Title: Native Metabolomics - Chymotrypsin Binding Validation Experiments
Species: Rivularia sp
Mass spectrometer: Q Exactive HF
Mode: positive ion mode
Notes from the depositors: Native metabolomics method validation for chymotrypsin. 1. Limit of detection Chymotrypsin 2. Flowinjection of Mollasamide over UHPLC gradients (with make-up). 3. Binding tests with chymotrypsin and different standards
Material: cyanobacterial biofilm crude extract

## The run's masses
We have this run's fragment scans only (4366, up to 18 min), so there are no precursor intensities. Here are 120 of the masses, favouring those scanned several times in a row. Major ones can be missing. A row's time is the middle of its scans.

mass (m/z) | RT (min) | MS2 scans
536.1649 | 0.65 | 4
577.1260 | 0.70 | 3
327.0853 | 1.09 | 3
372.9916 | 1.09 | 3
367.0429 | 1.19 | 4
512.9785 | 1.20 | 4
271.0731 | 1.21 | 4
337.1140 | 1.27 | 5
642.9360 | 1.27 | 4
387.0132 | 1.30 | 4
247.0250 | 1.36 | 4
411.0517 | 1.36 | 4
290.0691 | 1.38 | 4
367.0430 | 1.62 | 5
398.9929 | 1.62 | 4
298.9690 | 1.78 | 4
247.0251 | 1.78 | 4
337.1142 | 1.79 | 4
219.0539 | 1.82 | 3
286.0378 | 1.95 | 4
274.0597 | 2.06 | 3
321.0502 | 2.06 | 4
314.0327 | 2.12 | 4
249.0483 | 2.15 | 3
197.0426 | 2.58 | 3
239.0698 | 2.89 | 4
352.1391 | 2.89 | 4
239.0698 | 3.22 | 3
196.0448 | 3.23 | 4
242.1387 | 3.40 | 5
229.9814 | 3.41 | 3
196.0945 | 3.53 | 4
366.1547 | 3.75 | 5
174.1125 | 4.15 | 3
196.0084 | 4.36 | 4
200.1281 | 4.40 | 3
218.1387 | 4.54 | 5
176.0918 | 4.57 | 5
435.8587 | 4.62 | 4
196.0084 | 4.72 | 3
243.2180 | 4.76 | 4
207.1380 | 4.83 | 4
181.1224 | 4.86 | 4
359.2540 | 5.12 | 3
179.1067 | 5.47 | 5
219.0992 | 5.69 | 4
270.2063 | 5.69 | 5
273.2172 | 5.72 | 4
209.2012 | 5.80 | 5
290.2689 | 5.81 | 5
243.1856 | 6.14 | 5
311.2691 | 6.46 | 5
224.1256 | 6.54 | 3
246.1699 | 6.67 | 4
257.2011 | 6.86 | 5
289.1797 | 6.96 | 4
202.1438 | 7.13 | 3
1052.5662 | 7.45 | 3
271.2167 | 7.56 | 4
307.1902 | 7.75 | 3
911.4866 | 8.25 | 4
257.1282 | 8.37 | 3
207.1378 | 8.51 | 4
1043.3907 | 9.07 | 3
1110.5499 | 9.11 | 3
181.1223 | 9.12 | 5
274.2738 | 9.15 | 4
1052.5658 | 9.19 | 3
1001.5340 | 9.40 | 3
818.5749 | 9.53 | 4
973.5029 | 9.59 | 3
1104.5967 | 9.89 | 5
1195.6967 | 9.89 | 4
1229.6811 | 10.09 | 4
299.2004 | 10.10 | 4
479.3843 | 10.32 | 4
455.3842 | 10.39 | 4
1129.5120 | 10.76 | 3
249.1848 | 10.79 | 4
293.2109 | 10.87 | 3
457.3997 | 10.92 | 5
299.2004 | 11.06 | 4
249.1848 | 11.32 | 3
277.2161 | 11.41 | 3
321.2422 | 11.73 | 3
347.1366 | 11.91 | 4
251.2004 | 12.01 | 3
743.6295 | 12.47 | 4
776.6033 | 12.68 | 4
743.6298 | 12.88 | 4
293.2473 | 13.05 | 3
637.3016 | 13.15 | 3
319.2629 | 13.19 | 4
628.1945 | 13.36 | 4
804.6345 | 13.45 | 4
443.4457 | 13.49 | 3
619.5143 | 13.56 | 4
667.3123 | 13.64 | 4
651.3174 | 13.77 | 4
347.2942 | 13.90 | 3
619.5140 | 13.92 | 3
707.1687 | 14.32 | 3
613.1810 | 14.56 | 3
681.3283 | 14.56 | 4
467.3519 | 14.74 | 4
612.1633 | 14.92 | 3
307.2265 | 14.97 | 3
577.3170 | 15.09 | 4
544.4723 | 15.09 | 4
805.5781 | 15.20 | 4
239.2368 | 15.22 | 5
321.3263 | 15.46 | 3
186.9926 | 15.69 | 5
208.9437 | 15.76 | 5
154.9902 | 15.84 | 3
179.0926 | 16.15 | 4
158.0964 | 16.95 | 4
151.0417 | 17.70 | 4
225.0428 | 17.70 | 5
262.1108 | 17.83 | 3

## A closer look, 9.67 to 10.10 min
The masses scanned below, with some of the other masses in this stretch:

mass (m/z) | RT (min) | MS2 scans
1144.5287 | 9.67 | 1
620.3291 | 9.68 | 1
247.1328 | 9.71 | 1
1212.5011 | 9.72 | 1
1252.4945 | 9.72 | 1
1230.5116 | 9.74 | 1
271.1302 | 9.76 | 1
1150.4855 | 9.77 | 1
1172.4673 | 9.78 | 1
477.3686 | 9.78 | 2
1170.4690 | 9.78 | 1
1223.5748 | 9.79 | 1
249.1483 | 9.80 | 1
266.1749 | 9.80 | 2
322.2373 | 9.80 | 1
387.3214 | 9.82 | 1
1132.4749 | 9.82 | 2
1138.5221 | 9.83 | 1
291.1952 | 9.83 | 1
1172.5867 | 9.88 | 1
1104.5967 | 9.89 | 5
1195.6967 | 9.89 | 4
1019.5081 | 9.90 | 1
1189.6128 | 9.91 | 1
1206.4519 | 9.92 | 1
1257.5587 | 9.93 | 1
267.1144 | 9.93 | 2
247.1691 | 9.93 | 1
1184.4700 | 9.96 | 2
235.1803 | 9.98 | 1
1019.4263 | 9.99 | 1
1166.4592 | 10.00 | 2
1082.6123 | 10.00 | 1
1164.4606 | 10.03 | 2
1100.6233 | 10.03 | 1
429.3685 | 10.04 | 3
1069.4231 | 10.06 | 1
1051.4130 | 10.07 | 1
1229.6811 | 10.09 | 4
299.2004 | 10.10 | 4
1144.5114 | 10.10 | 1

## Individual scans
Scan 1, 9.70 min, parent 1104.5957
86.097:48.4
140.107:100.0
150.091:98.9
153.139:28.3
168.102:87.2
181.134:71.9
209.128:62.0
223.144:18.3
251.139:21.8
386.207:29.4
Ion formula probably C56H82N9O14+. Estimated probability 0.57.
Peak assignments:
86.097 = C5H12N+
140.107 = C8H14NO+
150.091 = C9H12NO+
153.139 = C9H17N2+
168.102 = C9H14NO2+
181.134 = C10H17N2O+
209.128 = C11H17N2O2+
223.144 = C12H19N2O2+
251.139 = C13H19N2O3+

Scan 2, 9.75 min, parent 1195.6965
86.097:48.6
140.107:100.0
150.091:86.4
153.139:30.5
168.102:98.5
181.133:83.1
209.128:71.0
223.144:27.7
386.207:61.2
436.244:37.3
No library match. Formula: undetermined. Low-mass fragments fit 150.091 C9H12NO+, 140.107 C8H14NO+, 86.097 C5H12N+.

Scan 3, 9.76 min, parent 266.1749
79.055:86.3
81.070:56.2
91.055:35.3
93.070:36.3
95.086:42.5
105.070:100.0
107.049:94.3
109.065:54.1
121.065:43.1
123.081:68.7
C15H24NO3+; most likely C15H20O3 as [M+NH4]+. No structure assigned. Estimated probability 0.96.
Peak assignments:
79.055 = C6H7+
81.070 = C6H9+
91.055 = C7H7+
93.070 = C7H9+
95.086 = C7H11+
105.070 = C8H9+
107.049 = C7H7O+
109.065 = C7H9O+
121.065 = C8H9O+
123.081 = C8H11O+

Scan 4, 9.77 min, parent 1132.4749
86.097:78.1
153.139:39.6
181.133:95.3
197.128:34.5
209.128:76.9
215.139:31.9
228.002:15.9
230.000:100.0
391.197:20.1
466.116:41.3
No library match. Formula: undetermined. Low-mass fragments fit 153.139 C9H17N2+, 86.097 C5H12N+.

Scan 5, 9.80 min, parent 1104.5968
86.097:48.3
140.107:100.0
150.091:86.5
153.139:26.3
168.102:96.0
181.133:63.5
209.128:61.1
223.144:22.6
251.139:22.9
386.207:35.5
Ion formula probably C56H82N9O14+. Estimated probability 0.57.
Peak assignments:
86.097 = C5H12N+
140.107 = C8H14NO+
150.091 = C9H12NO+
153.139 = C9H17N2+
168.102 = C9H14NO2+
181.133 = C10H17N2O+
209.128 = C11H17N2O2+
223.144 = C12H19N2O2+
251.139 = C13H19N2O3+
386.207 = C19H26N6O3+•

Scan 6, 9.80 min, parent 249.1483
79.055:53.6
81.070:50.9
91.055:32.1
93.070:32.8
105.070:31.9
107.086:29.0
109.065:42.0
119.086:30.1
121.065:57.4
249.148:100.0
Comes out with scan 3, and the two masses fit one molecule, C15H20O3, as [M+NH4]+ there and [M+H]+ here. So this ion is probably C15H21O3+.
Peak assignments:
79.055 = C6H7+
81.070 = C6H9+
91.055 = C7H7+
93.070 = C7H9+
105.070 = C8H9+
107.086 = C8H11+
109.065 = C7H9O+
119.086 = C9H11+
121.065 = C8H9O+
249.148 = precursor

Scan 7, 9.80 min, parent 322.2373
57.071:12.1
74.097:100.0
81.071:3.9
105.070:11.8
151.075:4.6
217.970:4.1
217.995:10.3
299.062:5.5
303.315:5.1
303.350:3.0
Ion formula C19H32NO3+; adduct and structure open. Estimated probability 0.95.
Peak assignments:
57.071 = C4H9+
74.097 = C4H12N+
105.070 = C8H9+
151.075 = C9H11O2+

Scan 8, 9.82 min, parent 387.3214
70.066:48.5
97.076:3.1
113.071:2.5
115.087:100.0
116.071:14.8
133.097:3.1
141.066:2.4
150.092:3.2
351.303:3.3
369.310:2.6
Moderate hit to 3-hydroxyhexadecanoyl ornithine, CCCCCCCCCCCCCC(O)CC(=O)NC(CCCN)C(=O)O; C21H42N2O4 as [M+H]+. The formula is firmer than the structure. Chain isomers are possible.
Peak assignments:
70.066 = C4H8N+
113.071 = C5H9N2O+
115.087 = C5H11N2O+
116.071 = C5H10NO2+
133.097 = C5H13N2O2+

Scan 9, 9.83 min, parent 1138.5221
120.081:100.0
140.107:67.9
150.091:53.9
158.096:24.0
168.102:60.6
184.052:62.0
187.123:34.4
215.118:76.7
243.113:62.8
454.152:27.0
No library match. Formula: undetermined. Low-mass fragments fit 158.096 C11H12N+, 150.091 C9H12NO+, 140.107 C8H14NO+, 120.081 C8H10N+.

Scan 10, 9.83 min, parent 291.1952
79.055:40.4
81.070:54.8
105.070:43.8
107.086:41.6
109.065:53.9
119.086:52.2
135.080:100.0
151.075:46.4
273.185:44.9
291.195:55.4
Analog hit: FA 18:3;O2 | [M+H-H2O]+ | delta -2.0157 | -H2. Ion formula C18H27O3+. The scaffold is a hypothesis.
Peak assignments:
79.055 = C6H7+
81.070 = C6H9+
105.070 = C8H9+
107.086 = C8H11+
109.065 = C7H9O+
119.086 = C9H11+
135.080 = C9H11O+
273.185 = C18H25O2+
291.195 = precursor

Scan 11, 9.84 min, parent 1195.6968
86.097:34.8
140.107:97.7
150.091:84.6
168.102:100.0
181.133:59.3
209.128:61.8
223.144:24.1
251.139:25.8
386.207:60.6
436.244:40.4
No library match. Formula: undetermined. Low-mass fragments fit 150.091 C9H12NO+, 140.107 C8H14NO+, 86.097 C5H12N+.

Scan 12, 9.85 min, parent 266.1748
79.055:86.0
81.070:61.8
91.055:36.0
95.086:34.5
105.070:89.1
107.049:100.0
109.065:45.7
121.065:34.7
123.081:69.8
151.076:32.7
C15H24NO3+; most likely C15H20O3 as [M+NH4]+. No structure assigned. Estimated probability 0.96.
Peak assignments:
79.055 = C6H7+
81.070 = C6H9+
91.055 = C7H7+
95.086 = C7H11+
105.070 = C8H9+
107.049 = C7H7O+
109.065 = C7H9O+
121.065 = C8H9O+
123.081 = C8H11O+
151.076 = C9H11O2+

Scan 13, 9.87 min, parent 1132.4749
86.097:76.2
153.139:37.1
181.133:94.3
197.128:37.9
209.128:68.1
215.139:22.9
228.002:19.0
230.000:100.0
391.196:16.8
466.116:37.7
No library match. Formula: undetermined. Low-mass fragments fit 153.139 C9H17N2+, 86.097 C5H12N+.

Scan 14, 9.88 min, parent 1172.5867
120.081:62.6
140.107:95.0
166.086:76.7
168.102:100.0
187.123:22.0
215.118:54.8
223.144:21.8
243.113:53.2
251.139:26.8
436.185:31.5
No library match. Formula: undetermined. Low-mass fragments fit 140.107 C8H14NO+, 120.081 C8H10N+.

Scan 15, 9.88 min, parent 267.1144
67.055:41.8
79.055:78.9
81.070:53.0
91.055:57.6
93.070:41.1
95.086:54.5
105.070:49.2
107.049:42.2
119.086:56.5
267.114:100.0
Ion formula probably C15H20ClO2+. Estimated probability 0.69.
Peak assignments:
67.055 = C5H7+
79.055 = C6H7+
81.070 = C6H9+
91.055 = C7H7+
93.070 = C7H9+
95.086 = C7H11+
105.070 = C8H9+
107.049 = C7H7O+
119.086 = C9H11+
267.114 = precursor

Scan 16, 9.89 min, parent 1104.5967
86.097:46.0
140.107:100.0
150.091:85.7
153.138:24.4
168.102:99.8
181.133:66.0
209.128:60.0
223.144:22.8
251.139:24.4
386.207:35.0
Ion formula probably C56H82N9O14+. Estimated probability 0.57.
Peak assignments:
86.097 = C5H12N+
140.107 = C8H14NO+
150.091 = C9H12NO+
153.138 = C9H17N2+
168.102 = C9H14NO2+
181.133 = C10H17N2O+
209.128 = C11H17N2O2+
223.144 = C12H19N2O2+

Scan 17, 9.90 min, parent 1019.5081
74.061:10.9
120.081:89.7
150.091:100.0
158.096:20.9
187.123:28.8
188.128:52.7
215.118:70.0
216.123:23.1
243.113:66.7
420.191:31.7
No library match. Formula: undetermined. Low-mass fragments fit 150.091 C9H12NO+, 120.081 C8H10N+, 74.061 C3H8NO+.

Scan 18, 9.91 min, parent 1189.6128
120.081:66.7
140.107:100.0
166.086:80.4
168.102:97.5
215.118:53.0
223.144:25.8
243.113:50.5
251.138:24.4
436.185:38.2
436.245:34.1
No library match. Formula: undetermined. Low-mass fragments fit 140.107 C8H14NO+, 120.081 C8H10N+.

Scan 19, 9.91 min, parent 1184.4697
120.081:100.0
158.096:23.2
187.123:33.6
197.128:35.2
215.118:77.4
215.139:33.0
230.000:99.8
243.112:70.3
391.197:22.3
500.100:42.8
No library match. Formula: undetermined. Low-mass fragments fit 158.096 C11H12N+, 120.081 C8H10N+.

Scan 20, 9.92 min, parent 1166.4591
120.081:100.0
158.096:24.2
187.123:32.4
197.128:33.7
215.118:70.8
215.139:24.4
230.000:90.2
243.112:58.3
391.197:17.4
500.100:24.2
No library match. Formula: undetermined. Low-mass fragments fit 158.096 C11H12N+, 120.081 C8H10N+.

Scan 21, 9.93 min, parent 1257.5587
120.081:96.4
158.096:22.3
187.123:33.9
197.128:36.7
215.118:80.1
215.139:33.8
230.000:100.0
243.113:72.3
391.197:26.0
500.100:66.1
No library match. Formula: undetermined. Low-mass fragments fit 158.096 C11H12N+, 120.081 C8H10N+.

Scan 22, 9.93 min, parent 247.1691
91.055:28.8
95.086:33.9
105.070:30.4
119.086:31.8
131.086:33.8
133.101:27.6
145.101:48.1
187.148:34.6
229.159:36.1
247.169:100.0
Ion formula C16H23O2+; adduct and structure open. Estimated probability 1.00.
Peak assignments:
91.055 = C7H7+
95.086 = C7H11+
105.070 = C8H9+
119.086 = C9H11+
131.086 = C10H11+
133.101 = C10H13+
145.101 = C11H13+
187.148 = C14H19+
229.159 = C16H21O+
247.169 = precursor

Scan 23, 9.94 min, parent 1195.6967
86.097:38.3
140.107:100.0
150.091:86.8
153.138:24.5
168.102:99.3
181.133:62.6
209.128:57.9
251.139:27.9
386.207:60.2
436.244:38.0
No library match. Formula: undetermined. Low-mass fragments fit 150.091 C9H12NO+, 140.107 C8H14NO+, 86.097 C5H12N+.

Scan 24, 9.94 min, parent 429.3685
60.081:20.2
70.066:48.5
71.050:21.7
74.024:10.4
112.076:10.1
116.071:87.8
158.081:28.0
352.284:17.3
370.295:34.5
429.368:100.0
Ion formula probably C24H49N2O4+. Estimated probability 0.70. Likely class: Carboxylic acids and derivatives.
Peak assignments:
60.081 = C3H10N+
70.066 = C4H8N+
71.050 = C4H7O+
74.024 = C2H4NO2+
112.076 = C6H10NO+
116.071 = C5H10NO2+
158.081 = C7H12NO3+
370.295 = C21H40NO4+
429.368 = precursor

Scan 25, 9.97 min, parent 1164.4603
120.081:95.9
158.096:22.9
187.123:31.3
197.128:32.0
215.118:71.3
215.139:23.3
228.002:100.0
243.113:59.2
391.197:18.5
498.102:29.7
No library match. Formula: undetermined. Low-mass fragments fit 158.096 C11H12N+, 120.081 C8H10N+.

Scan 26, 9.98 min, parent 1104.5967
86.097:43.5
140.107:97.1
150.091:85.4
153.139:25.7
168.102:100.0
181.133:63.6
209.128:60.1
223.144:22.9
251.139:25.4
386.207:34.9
Ion formula probably C56H82N9O14+. Estimated probability 0.57.
Peak assignments:
86.097 = C5H12N+
140.107 = C8H14NO+
150.091 = C9H12NO+
153.139 = C9H17N2+
168.102 = C9H14NO2+
181.133 = C10H17N2O+
209.128 = C11H17N2O2+
223.144 = C12H19N2O2+
251.139 = C13H19N2O3+
386.207 = C19H26N6O3+•

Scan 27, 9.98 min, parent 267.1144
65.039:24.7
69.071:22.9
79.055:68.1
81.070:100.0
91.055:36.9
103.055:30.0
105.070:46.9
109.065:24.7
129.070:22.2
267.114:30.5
Ion formula probably C15H20ClO2+. Estimated probability 0.69.
Peak assignments:
65.039 = C5H5+
69.071 = C5H9+
79.055 = C6H7+
81.070 = C6H9+
91.055 = C7H7+
103.055 = C8H7+
105.070 = C8H9+
109.065 = C7H9O+
129.070 = C10H9+
267.114 = precursor

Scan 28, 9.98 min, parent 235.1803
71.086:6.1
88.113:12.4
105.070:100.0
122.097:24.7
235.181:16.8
C14H23N2O+; most likely C14H22N2O as [M+H]+. No structure assigned. Estimated probability 0.96. Likely class: Benzene and substituted derivatives.
Peak assignments:
71.086 = C5H11+
88.113 = C5H14N+
105.070 = C8H9+
122.097 = C8H12N+
235.181 = precursor

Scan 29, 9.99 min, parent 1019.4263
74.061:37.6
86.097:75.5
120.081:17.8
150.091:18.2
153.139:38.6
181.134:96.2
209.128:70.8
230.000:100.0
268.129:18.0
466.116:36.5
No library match. Formula: undetermined. Low-mass fragments fit 153.139 C9H17N2+, 150.091 C9H12NO+, 120.081 C8H10N+, 86.097 C5H12N+, 74.061 C3H8NO+.

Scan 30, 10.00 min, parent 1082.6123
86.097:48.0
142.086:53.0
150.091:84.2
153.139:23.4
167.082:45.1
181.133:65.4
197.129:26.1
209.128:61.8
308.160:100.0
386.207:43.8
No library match. Formula: undetermined. Low-mass fragments fit 167.082 C8H11N2O2+, 153.139 C9H17N2+, 150.091 C9H12NO+, 142.086 C7H12NO2+, 86.097 C5H12N+.

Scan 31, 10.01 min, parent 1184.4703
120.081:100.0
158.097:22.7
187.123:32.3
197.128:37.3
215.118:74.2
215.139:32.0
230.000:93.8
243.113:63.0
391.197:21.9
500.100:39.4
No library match. Formula: undetermined. Low-mass fragments fit 158.097 C11H12N+, 120.081 C8H10N+.

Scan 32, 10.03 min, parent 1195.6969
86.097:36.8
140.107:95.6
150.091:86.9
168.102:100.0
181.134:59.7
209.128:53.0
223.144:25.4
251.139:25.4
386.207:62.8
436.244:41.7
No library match. Formula: undetermined. Low-mass fragments fit 150.091 C9H12NO+, 140.107 C8H14NO+, 86.097 C5H12N+.

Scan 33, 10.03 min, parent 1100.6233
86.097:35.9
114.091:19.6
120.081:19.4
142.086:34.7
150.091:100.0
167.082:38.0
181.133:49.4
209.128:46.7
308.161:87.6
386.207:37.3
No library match. Formula: undetermined. Low-mass fragments fit 167.082 C8H11N2O2+, 150.091 C9H12NO+, 142.086 C7H12NO2+, 120.081 C8H10N+, 114.091 C6H12NO+, 86.097 C5H12N+.

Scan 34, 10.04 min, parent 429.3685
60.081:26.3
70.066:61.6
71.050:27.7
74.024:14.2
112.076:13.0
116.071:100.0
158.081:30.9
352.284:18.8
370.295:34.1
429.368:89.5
Ion formula probably C24H49N2O4+. Estimated probability 0.70. Likely class: Carboxylic acids and derivatives.
Peak assignments:
60.081 = C3H10N+
70.066 = C4H8N+
71.050 = C4H7O+
74.024 = C2H4NO2+
112.076 = C6H10NO+
116.071 = C5H10NO2+
158.081 = C7H12NO3+
429.368 = precursor

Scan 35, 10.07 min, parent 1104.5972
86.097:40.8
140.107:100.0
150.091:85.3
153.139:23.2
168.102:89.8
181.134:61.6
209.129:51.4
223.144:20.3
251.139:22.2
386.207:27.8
Ion formula probably C56H82N9O14+. Estimated probability 0.57.
Peak assignments:
86.097 = C5H12N+
140.107 = C8H14NO+
150.091 = C9H12NO+
153.139 = C9H17N2+
168.102 = C9H14NO2+
181.134 = C10H17N2O+
209.129 = C11H17N2O2+
223.144 = C12H19N2O2+
251.139 = C13H19N2O3+

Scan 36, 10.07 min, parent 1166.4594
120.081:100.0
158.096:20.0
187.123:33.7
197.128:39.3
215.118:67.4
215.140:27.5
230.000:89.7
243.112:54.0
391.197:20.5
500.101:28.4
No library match. Formula: undetermined. Low-mass fragments fit 158.096 C11H12N+, 120.081 C8H10N+.

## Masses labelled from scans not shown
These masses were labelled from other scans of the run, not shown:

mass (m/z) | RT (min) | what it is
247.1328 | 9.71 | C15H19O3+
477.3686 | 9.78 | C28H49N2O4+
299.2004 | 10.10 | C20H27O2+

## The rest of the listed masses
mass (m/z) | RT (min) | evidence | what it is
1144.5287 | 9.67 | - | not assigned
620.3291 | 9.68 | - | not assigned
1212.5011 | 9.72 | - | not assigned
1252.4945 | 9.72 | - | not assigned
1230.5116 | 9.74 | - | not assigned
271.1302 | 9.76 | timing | probably [M+Na]+ of the molecule that gives 266.1749 (C15H20O3)
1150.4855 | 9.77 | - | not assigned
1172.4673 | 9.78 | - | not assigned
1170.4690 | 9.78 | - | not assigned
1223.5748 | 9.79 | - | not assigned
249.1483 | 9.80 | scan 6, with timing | probably [M+H]+ of the molecule that gives 266.1749 (C15H20O3)
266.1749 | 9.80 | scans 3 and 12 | probably C15H20O3 [M+NH4]+
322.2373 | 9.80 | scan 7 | C19H32NO3+
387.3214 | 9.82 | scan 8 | tentatively 3-hydroxyhexadecanoyl ornithine or an isomer, C21H42N2O4 [M+H]+
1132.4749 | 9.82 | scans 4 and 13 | not assigned
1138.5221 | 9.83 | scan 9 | not assigned
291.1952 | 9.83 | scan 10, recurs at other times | C18H27O3+ (perhaps background, or a peak's tail)
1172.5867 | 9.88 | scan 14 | not assigned
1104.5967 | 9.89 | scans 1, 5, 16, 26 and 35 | tentatively C56H82N9O14+
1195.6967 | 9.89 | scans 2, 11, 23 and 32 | not assigned
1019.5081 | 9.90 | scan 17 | not assigned
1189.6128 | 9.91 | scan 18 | not assigned
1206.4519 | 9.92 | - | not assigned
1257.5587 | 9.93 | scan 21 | not assigned
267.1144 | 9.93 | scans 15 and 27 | tentatively C15H20ClO2+
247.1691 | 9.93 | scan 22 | C16H23O2+
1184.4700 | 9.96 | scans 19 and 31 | not assigned
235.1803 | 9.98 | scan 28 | probably C14H22N2O [M+H]+
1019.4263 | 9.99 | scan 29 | not assigned
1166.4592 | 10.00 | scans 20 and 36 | not assigned
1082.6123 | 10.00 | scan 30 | not assigned
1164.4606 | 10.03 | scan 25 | not assigned
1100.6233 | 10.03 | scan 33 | not assigned
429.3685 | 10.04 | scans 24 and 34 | tentatively C24H49N2O4+
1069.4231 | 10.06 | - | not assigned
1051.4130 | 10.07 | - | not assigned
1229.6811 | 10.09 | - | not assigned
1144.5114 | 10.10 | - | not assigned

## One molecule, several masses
- At 9.80 min, 3 masses probably come from one molecule, C15H20O3: 266.1749 [M+NH4]+, 249.1483 [M+H]+ and 271.1302 [M+Na]+.